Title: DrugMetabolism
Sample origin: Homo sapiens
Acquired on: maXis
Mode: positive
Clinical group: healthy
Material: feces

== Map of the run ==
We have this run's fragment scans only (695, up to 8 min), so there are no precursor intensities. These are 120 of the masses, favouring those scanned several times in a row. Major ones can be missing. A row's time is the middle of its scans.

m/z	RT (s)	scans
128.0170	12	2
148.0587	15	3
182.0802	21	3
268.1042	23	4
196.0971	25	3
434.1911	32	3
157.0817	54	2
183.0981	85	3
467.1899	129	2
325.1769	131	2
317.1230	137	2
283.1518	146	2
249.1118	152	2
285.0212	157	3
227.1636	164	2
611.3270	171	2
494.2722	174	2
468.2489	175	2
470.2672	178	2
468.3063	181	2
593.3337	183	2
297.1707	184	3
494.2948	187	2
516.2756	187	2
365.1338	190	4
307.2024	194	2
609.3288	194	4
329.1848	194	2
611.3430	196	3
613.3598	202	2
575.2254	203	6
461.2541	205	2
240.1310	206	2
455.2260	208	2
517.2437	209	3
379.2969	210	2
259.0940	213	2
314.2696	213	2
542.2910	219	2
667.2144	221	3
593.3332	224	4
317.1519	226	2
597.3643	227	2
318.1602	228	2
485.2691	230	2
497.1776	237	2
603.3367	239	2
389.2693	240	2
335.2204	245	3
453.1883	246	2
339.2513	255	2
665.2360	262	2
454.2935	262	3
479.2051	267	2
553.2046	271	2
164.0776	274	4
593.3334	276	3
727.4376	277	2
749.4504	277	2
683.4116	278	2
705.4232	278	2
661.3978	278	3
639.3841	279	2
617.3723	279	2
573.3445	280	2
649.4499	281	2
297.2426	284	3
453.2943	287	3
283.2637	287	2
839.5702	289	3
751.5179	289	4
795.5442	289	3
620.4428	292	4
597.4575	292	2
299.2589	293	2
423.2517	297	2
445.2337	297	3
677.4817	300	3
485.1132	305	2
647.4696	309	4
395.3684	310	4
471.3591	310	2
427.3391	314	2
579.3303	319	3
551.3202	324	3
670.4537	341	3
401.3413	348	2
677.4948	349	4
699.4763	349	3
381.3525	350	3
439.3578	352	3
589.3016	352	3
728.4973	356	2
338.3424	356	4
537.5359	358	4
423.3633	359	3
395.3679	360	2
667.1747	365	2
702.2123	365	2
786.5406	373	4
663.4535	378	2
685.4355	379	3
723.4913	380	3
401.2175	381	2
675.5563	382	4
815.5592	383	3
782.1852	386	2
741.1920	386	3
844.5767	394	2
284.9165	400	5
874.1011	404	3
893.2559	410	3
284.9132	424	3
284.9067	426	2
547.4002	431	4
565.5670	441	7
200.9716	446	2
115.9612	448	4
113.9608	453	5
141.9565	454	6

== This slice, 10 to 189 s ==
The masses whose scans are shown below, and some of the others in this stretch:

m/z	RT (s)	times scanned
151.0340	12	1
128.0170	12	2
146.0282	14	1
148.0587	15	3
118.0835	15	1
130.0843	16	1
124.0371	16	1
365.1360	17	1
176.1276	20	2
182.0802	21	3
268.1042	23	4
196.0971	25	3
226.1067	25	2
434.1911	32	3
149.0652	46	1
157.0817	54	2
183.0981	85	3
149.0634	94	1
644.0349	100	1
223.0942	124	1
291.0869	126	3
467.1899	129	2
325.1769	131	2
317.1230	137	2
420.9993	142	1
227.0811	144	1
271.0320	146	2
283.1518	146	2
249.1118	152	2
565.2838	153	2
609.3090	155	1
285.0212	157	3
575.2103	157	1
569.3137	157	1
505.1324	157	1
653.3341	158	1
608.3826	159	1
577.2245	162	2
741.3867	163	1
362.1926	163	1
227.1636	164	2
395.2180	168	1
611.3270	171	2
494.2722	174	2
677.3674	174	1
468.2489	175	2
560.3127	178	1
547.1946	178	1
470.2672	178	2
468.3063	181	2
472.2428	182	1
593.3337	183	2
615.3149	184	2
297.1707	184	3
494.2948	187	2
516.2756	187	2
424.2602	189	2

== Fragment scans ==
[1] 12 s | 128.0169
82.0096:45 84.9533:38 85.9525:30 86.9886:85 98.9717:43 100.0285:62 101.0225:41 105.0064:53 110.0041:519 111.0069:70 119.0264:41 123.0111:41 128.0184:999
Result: Tentative formulas, best first: C5H6NOS+, score 0.70. Top candidate: [M+H]+ of C5H5NOS. Assuming C5H6NOS+: peaks explained: 110.0041 C5H4NS+, 86.9886 C3H3OS+.

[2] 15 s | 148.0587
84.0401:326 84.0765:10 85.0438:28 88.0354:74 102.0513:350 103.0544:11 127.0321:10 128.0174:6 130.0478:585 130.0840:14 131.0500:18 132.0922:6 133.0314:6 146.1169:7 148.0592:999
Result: Tentative composition C5H10NO4+. A better scan would help confirm this.

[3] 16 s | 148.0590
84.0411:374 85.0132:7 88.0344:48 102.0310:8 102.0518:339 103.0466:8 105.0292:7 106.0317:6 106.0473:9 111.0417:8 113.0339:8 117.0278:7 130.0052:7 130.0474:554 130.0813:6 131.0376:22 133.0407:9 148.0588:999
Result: Tentative composition C5H10NO4+. A better scan would help confirm this.

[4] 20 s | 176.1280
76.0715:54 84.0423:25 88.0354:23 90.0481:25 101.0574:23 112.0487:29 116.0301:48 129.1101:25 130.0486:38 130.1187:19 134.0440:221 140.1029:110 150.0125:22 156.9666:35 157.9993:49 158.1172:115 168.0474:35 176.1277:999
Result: Tentative composition C8H18NO3+.

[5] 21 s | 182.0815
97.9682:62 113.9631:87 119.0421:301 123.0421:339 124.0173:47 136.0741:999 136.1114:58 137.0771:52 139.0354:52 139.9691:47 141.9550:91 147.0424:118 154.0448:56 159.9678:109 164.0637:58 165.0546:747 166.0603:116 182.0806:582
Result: Likely Tyrosine, NC(Cc1ccc(O)cc1)C(=O)O (C9H11NO3, [M+H]+). Likely class: Carboxylic acids and derivatives. A better scan would help confirm this.
Peak formulas, by exact mass:
- 123.0421 C7H7O2+
- 136.0741 C8H10NO+ tyrosine immonium
- 147.0424 C9H7O2+
- 165.0546 C9H9O3+
- 182.0806 precursor
Possible structures for C9H11NO3 [M+H]+ (probability):
- Tyrosine, NC(Cc1ccc(O)cc1)C(=O)O: 0.77
- something else: 0.23

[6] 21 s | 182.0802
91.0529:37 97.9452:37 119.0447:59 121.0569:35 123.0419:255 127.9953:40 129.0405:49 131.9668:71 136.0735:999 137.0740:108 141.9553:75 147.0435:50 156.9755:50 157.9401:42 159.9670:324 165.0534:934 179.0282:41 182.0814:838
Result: C9H11NO3, seen as [M+H]+; assigned to Tyrosine, NC(Cc1ccc(O)cc1)C(=O)O. A better scan would help confirm this.
Peak formulas, by exact mass:
- 123.0419 C7H7O2+
- 136.0735 C8H10NO+ tyrosine immonium
- 147.0435 C9H7O2+
- 165.0534 C9H9O3+
- 182.0814 precursor
Possible structures for C9H11NO3 [M+H]+ (probability):
- Tyrosine, NC(Cc1ccc(O)cc1)C(=O)O: 0.91
- something else: 0.09

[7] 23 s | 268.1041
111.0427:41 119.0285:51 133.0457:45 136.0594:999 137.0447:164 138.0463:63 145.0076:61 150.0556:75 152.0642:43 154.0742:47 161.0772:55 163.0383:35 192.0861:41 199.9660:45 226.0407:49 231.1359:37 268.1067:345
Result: Likely formula C10H13N5O4 ([M+H]+, ion C10H14N5O4+). Likely class: Purine nucleosides.
Peak formulas, by exact mass:
- 111.0427 C6H7O2+
- 137.0447 C5H5N4O+
- 150.0556 C8H8NO2+
- 152.0642 C3H10N3O4+
- 192.0861 C8H10N5O+
Possible structures for C10H13N5O4 [M+H]+ (probability):
- Adenosine, Nc1ncnc2c1ncn2C1OC(CO)C(O)C1O: 0.23
- something else: 0.77

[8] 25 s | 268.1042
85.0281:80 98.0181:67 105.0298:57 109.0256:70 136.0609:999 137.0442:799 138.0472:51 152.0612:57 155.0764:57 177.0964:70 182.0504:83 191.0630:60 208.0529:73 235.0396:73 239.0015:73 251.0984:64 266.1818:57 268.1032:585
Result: Likely Adenosine, Nc1ncnc2c1ncn2C1OC(CO)C(O)C1O (C10H13N5O4, [M+H]+). Likely class: Purine nucleosides.
Peak formulas, by exact mass:
- 85.0281 C4H5O2+
- 105.0298 C2H5N2O3+
- 136.0609 C5H6N5+ protonated adenine
- 137.0442 C5H5N4O+
- 268.1032 precursor
Possible structures for C10H13N5O4 [M+H]+ (probability):
- Adenosine, Nc1ncnc2c1ncn2C1OC(CO)C(O)C1O: 0.77
- something else: 0.23

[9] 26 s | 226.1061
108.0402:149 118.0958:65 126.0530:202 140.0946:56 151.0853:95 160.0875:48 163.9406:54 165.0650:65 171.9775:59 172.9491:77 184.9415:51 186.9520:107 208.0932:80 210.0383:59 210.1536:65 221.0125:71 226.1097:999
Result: Losses from the precursor: H2O to 208.0932. By mass alone: 118.0958 C4H12N3O+.

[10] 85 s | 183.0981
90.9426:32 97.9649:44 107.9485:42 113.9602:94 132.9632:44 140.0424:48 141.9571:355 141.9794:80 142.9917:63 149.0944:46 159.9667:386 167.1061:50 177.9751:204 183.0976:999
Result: Likely inorganic or metal-containing ion.

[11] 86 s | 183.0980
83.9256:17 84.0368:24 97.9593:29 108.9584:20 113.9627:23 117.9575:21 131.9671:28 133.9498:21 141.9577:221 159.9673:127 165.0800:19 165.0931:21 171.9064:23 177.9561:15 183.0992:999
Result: Likely inorganic or metal-containing ion.

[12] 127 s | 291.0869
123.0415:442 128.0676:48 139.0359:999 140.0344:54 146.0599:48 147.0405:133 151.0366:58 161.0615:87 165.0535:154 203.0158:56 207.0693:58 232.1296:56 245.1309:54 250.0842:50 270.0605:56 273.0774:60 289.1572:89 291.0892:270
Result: Ion formula C15H15O6+; adduct and structure open. A better scan would help confirm this. Some main peaks are unassigned, so the spectrum may be mixed.

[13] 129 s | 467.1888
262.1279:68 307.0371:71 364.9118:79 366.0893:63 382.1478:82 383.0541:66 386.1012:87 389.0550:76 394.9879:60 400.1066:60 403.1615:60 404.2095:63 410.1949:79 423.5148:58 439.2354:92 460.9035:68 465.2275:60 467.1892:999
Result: Tentative composition C21H32NaO10+. This ion alone may not settle the call.

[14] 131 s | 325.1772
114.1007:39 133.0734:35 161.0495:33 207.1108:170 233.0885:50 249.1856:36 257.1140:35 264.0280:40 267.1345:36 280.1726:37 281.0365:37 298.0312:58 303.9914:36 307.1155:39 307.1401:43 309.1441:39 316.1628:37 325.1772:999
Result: Losses from the precursor: C5H8 to 257.1140. By mass alone: 114.1007 C5H12N3+.

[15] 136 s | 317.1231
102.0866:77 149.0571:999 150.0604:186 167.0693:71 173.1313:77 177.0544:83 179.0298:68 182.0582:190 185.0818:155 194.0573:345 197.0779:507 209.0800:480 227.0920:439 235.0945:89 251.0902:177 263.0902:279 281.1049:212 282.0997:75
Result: Ion formula C14H21O8+; adduct and structure open. May be an in-source fragment.
Peak formulas, by exact mass:
- 167.0693 C9H11O3+
- 185.0818 C9H13O4+
- 197.0779 C10H13O4+
- 209.0800 C11H13O4+
- 227.0920 C11H15O5+
- 235.0945 C13H15O4+
- 251.0902 C13H15O5+
- 263.0902 C14H15O5+

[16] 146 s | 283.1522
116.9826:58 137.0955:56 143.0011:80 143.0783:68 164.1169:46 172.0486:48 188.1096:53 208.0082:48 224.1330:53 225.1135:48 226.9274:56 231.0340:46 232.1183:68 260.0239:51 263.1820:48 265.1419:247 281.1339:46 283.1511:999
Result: Tentative composition C15H23O5+. A better scan would help confirm this.

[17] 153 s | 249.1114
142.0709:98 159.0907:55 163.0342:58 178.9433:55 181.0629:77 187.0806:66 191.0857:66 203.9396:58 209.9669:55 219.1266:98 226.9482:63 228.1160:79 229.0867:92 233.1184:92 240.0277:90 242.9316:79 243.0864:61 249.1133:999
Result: Ion formula C14H17O4+; adduct and structure open. A better scan would help confirm this.

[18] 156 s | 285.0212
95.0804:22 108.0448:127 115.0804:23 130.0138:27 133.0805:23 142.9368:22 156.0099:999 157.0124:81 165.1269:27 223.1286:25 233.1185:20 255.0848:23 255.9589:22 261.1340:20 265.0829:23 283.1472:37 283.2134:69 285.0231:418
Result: Tentatively Sulfaclozine, Nc1ccc(S(=O)(=O)Nc2cncc(Cl)n2)cc1 (C10H9ClN4O2S, [M+H]+). Likely class: Benzene and substituted derivatives. A better scan would help confirm this.
Peak formulas, by exact mass:
- 108.0448 C6H6NO+
- 156.0099 C6H6NO2S+
Possible structures for C10H9ClN4O2S [M+H]+ (probability):
- Sulfaclozine, Nc1ccc(S(=O)(=O)Nc2cncc(Cl)n2)cc1: 0.52
- Sulfachloropyridazine, Nc1ccc(S(=O)(=O)Nc2ccc(Cl)nn2)cc1: 0.32
- sulfachlorpyrazine, Nc1ccc(S(=O)(=O)Nc2cnc(Cl)cn2)cc1: 0.04
- something else: 0.12

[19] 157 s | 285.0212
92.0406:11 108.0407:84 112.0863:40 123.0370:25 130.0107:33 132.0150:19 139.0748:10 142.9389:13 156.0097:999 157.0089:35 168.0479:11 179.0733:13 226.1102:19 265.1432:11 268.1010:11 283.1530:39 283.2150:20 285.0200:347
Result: Tentatively Sulfaclozine, Nc1ccc(S(=O)(=O)Nc2cncc(Cl)n2)cc1 (C10H9ClN4O2S, [M+H]+). A better scan would help confirm this.
Peak formulas, by exact mass:
- 156.0097 C6H6NO2S+
- 285.0200 precursor
Possible structures for C10H9ClN4O2S [M+H]+ (probability):
- Sulfaclozine, Nc1ccc(S(=O)(=O)Nc2cncc(Cl)n2)cc1: 0.52
- Sulfachloropyridazine, Nc1ccc(S(=O)(=O)Nc2ccc(Cl)nn2)cc1: 0.32
- sulfachlorpyrazine, Nc1ccc(S(=O)(=O)Nc2cnc(Cl)cn2)cc1: 0.04
- something else: 0.12

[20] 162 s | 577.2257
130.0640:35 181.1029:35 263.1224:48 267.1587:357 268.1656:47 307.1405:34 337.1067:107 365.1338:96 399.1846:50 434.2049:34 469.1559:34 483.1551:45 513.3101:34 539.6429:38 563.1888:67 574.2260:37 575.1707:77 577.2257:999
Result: Tentatively Ssioriside, COc1cc(CC(CO)C(COC2OCC(O)C(O)C2O)Cc2cc(OC)c(O)c(OC)c2)cc(OC)c1O or a related isomer (C27H38O12, [M+Na]+). Likely class: Lignan glycosides. This ion alone may not settle the call.
Peak formulas, by exact mass:
- 263.1224 C13H20NaO4+
- 267.1587 C15H23O4+
- 307.1405 C13H23O8+
- 365.1338 C20H22NaO5+
- 399.1846 C16H31O11+
- 577.2257 precursor

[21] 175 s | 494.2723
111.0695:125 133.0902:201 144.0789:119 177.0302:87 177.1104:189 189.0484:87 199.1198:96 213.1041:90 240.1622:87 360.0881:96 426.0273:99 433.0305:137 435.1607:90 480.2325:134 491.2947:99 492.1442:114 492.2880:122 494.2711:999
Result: Tentative composition C26H40NO8+. This ion alone may not settle the call.

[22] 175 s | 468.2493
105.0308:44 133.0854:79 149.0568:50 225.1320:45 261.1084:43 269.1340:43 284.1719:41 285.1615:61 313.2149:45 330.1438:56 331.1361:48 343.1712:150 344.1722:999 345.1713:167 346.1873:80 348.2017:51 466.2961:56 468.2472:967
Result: Tentative formulas, best first: C26H34N3O5+, score 0.19.

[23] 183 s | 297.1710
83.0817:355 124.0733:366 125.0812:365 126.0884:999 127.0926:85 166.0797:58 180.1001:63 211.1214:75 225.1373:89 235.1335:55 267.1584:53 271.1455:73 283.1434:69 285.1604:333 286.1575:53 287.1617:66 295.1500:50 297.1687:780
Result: Tentative formulas, best first: C17H21N4O+, score 0.26.

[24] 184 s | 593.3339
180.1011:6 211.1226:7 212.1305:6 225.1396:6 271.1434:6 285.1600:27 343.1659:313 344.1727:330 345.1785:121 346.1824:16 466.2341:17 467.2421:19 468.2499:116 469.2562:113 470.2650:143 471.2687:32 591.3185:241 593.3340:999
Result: Likely formula C33H44N4O6 ([M+H]+, ion C33H45N4O6+). Likely class: Tetrapyrroles and derivatives.
Peak formulas, by exact mass:
- 344.1727 C22H22N3O+
- 467.2421 C28H35O6+
- 469.2562 C28H37O6+
- 593.3340 precursor
Possible structures for C33H44N4O6 [M+H]+ (probability):
- CCC1=C(C)C(=O)NC1CC1=NC(=Cc2[nH]c(CC3NC(=O)C(CC)C3C)c(C)c2CCC(=O)O)C(CCC(=O)O)=C1C (in silico): 0.12
- CCC=C(C)C(Cc1[nH]c(C=C2N=C(CC3NC(=O)C(C)=C3CC)C(C)=C2CCC(=O)O)c(CCC(=O)O)c1C)NC=O: 0.04
- something else: 0.84

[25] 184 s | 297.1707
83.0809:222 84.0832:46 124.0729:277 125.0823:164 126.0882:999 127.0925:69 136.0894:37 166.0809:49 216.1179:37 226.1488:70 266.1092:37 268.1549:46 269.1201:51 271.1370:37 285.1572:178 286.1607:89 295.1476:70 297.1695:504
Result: Tentative formulas, best first: C17H21N4O+, score 0.09.

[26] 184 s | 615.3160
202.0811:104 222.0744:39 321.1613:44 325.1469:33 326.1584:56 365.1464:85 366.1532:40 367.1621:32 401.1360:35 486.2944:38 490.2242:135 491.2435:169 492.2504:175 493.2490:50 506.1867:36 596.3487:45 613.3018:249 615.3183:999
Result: Appears at about the same time as scan 24, and together they fit one molecule, C33H44N4O6, as [M+H]+ there and [M+Na]+ here. The ion is then C33H44N4NaO6+.
Possible structures for C33H44N4O6 [M+Na]+ (probability):
- Urobilinogen, CCC1=C(C)C(Cc2[nH]c(Cc3[nH]c(CC4NC(=O)C(C)=C4CC)c(C)c3CCC(=O)O)c(CCC(=O)O)c2C)NC1=O: 0.46
- something else: 0.54

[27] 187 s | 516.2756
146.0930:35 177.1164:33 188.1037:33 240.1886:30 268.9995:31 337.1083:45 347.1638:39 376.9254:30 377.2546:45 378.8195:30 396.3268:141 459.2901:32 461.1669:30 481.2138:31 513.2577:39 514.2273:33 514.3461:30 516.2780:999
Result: Tentative composition C27H43NNaO5S+. This ion alone may not settle the call.

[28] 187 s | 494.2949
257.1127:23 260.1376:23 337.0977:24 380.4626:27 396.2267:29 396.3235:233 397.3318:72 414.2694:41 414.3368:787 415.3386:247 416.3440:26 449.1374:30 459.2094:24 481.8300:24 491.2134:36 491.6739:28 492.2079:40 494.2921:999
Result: Likely formula C27H43NO5S ([M+H]+, ion C27H44NO5S+).
Peak formulas, by exact mass:
- 396.3235 C27H42NO+
- 414.2694 C22H40NO4S+
- 414.3368 C27H44NO2+
- 494.2921 precursor

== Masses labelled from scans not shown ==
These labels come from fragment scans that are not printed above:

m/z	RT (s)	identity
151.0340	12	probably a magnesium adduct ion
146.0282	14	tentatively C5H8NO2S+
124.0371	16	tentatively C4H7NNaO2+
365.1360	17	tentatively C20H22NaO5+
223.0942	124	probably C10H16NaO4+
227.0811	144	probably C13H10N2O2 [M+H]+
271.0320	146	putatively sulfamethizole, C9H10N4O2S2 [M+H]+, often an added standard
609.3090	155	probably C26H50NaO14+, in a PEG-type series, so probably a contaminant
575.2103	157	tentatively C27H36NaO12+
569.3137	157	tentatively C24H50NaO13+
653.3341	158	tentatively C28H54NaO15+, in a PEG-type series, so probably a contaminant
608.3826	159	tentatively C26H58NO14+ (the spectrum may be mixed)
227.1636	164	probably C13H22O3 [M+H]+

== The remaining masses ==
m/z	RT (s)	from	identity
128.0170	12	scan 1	unknown
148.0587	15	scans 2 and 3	tentatively C5H10NO4+
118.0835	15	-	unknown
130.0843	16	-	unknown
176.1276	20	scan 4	tentatively C8H18NO3+
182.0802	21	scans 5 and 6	likely Tyrosine, C9H11NO3 [M+H]+
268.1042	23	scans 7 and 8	likely Adenosine, C10H13N5O4 [M+H]+
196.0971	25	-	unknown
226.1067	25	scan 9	unknown
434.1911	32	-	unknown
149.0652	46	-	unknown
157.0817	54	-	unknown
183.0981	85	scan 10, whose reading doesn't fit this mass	unknown
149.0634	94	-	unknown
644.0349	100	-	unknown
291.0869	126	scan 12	probably C15H15O6+ (the spectrum may be mixed)
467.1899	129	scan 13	tentatively C21H32NaO10+
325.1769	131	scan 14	unknown
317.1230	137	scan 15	C14H21O8+
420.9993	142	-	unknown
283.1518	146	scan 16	tentatively C15H23O5+
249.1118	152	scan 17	probably C14H17O4+
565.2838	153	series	likely an ethoxylated polymer, one of a series 44.026 Da apart in neutral mass
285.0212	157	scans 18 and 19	tentatively Sulfaclozine, C10H9ClN4O2S [M+H]+, often an added standard
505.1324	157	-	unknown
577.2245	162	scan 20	tentatively Ssioriside or an isomer, C27H38O12 [M+Na]+
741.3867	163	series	likely an ethoxylated polymer, one of a series 44.026 Da apart in neutral mass
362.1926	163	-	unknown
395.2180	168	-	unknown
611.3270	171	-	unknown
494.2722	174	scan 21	tentatively C26H40NO8+, in a PEG-type series, so probably a contaminant
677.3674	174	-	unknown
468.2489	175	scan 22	unknown
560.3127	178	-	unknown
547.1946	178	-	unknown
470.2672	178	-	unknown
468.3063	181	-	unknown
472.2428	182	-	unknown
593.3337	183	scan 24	probably C33H44N4O6 [M+H]+
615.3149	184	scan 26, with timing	probably [M+Na]+ of the molecule that gives 593.3337 (C33H44N4O6)
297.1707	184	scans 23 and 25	unknown
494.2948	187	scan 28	probably C27H43NO5S [M+H]+
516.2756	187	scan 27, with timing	probably [M+Na]+ of the molecule that gives 494.2948 (C27H43NO5S)
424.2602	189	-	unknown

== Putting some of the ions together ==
- At 183 s, 2 masses probably come from one molecule, C33H44N4O6: 593.3337 [M+H]+ and 615.3149 [M+Na]+.
- At 187 s, 2 masses probably come from one molecule, C27H43NO5S: 494.2948 [M+H]+ and 516.2756 [M+Na]+.